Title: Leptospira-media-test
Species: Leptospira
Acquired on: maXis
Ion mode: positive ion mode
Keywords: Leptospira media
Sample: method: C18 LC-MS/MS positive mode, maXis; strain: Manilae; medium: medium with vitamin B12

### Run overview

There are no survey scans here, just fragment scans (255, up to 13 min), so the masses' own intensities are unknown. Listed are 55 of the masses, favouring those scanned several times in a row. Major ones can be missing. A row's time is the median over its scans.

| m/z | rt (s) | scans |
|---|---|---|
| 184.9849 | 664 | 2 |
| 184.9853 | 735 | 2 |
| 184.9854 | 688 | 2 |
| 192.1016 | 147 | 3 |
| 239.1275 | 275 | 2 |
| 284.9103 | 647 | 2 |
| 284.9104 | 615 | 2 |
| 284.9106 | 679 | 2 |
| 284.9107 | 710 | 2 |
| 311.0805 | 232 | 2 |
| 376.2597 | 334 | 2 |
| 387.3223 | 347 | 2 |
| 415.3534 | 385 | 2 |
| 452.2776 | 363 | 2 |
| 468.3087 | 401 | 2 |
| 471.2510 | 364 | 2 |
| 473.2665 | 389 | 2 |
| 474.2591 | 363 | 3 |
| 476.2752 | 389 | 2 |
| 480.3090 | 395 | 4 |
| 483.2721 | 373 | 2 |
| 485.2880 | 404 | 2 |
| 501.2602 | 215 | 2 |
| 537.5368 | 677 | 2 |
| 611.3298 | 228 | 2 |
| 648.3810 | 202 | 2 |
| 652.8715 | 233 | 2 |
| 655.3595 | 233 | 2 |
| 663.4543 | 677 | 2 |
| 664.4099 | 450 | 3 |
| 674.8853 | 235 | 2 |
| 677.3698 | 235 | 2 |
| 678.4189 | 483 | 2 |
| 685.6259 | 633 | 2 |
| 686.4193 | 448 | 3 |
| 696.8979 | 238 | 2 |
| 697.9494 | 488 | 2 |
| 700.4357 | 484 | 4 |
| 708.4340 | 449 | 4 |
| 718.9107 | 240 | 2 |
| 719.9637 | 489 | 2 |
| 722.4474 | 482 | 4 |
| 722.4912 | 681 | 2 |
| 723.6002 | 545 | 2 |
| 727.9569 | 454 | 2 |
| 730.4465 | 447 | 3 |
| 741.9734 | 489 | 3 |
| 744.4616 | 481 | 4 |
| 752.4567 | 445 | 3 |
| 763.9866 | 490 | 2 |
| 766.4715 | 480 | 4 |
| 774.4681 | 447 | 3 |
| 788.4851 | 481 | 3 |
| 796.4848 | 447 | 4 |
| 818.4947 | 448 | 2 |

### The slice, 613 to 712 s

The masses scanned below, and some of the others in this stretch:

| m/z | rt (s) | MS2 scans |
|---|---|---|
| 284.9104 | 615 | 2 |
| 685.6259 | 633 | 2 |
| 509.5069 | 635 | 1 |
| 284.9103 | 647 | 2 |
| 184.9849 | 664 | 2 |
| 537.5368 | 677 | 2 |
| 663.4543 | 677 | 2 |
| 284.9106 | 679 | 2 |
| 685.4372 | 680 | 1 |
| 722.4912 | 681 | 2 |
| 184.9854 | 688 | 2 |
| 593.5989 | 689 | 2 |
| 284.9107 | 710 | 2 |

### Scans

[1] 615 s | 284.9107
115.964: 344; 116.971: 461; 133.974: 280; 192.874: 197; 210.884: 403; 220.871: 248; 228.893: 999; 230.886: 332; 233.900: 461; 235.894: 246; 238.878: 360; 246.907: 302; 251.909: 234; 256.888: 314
Likely inorganic or metal-containing ion. Estimated probability 0.80.

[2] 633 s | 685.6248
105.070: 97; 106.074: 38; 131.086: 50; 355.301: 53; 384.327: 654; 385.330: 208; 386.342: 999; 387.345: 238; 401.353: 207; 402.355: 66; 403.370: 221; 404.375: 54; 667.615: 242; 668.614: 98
Tentative composition C44H81N2O3+. Estimated probability 0.59.
Structure candidates for C44H80N2O3 [M+H]+, most likely first: CCCCCCCCCCCCCCCCCC(=O)NCc1cccc(CNC(=O)CCCCCCCCCCC(O)CCCCCC)c1: 0.26; something else: 0.74
Peak formulas, by exact mass: 105.070: C8H9+; 131.086: C10H11+; 355.301: C25H39O+; 384.327: C26H42NO+; 386.342: C26H44NO+; 401.353: C26H45N2O+; 403.370: C26H47N2O+; 667.615: C44H79N2O2+ (H2O lost)

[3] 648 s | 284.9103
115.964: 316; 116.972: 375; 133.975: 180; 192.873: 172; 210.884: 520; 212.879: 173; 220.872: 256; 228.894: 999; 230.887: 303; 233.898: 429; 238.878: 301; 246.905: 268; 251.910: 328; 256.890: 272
Likely inorganic or metal-containing ion. Estimated probability 0.80.

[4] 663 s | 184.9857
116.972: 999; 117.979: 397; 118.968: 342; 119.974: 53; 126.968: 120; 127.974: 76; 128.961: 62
Likely inorganic or metal-containing ion. Estimated probability 0.80.

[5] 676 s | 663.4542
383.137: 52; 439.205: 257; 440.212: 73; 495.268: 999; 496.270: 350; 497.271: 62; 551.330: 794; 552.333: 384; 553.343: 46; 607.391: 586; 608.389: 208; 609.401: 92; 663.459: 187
C42H63O4P, seen as [M+H]+. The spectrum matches Tris(2,4-di-tert-butylphenyl)phosphate, CC(C)(C)c1ccc(OP(=O)(Oc2ccc(C(C)(C)C)cc2C(C)(C)C)Oc2ccc(C(C)(C)C)cc2C(C)(C)C)c(C(C)(C)C)c1 (MSI level 2).
Peak formulas, by exact mass: 439.205: C26H32O4P+; 495.268: C30H40O4P+ (C12H24 lost); 551.330: C34H48O4P+ (C8H16 lost); 607.391: C38H56O4P+ (C4H8 lost); 663.459: C42H64O4P+ precursor

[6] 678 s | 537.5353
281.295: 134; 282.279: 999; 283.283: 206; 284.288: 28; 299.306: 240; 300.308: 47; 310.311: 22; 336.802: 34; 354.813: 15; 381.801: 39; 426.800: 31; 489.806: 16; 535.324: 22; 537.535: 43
Tentatively N-[2-(hexadecanoylamino)ethyl]hexadecanamide, CCCCCCCCCCCCCCCC(=O)NCCNC(=O)CCCCCCCCCCCCCCC or a related isomer (C34H68N2O2, [M+H]+). Estimated probability 0.66.
Peak formulas, by exact mass: 281.295: C18H37N2+; 282.279: C18H36NO+; 299.306: C18H39N2O+; 537.535: C34H69N2O2+ precursor

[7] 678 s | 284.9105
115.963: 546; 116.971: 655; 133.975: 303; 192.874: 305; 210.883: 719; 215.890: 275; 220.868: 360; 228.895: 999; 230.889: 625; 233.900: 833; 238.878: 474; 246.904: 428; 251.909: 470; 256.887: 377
Likely inorganic or metal-containing ion. Estimated probability 0.80.

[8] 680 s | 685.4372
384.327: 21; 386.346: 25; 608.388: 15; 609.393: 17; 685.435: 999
Appears at about the same time as scan 5, and the two masses fit one molecule, C42H63O4P, as [M+H]+ there and [M+Na]+ here. The ion is then C42H63NaO4P+.

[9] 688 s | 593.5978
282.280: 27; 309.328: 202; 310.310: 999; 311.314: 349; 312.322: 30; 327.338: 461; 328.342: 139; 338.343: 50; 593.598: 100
[M+H]+ of C38H76N2O2; probably CCCCCCCCCCCCCCCCCC(=O)NCCNC(=O)CCCCCCCCCCCCCCCCC or a near isomer. Estimated probability 0.75.
Peak formulas, by exact mass: 310.310: C20H40NO+; 327.338: C20H43N2O+; 338.343: C22H44NO+; 593.598: C38H77N2O2+ precursor

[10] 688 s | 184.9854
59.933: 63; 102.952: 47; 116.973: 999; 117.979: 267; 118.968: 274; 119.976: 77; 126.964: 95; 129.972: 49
Likely inorganic or metal-containing ion. Estimated probability 0.80.

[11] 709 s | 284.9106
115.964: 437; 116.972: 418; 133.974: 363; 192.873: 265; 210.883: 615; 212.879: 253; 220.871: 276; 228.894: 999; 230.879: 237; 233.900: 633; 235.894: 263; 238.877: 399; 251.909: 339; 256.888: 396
Likely inorganic or metal-containing ion. Estimated probability 0.80.

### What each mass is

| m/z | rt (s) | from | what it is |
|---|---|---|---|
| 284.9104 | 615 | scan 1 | probably an inorganic or metal-containing ion |
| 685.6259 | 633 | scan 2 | tentatively C44H81N2O3+ |
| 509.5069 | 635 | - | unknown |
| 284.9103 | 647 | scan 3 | probably an inorganic or metal-containing ion |
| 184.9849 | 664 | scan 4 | probably an inorganic or metal-containing ion |
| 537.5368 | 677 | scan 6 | tentatively N-[2-(hexadecanoylamino)ethyl]hexadecanamide or an isomer, C34H68N2O2 [M+H]+, usually a lab contaminant |
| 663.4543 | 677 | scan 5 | putatively Tris(2,4-di-tert-butylphenyl)phosphate, C42H63O4P [M+H]+, usually a lab contaminant |
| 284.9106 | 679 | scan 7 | probably an inorganic or metal-containing ion |
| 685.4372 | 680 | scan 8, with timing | probably [M+Na]+ of the molecule that gives 663.4543 (putatively Tris(2,4-di-tert-butylphenyl)phosphate), usually a lab contaminant |
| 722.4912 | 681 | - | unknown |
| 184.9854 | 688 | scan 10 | probably an inorganic or metal-containing ion |
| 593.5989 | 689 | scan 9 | likely CCCCCCCCCCCCCCCCCC(=O)NCCNC(=O)CCCCCCCCCCCCCCCCC or an isomer, C38H76N2O2 [M+H]+, usually a lab contaminant |
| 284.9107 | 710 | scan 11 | probably an inorganic or metal-containing ion |

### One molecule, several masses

- At 677 s, 2 masses probably come from one molecule, putatively Tris(2,4-di-tert-butylphenyl)phosphate (C42H63O4P), usually a lab contaminant: 663.4543 [M+H]+ and 685.4372 [M+Na]+.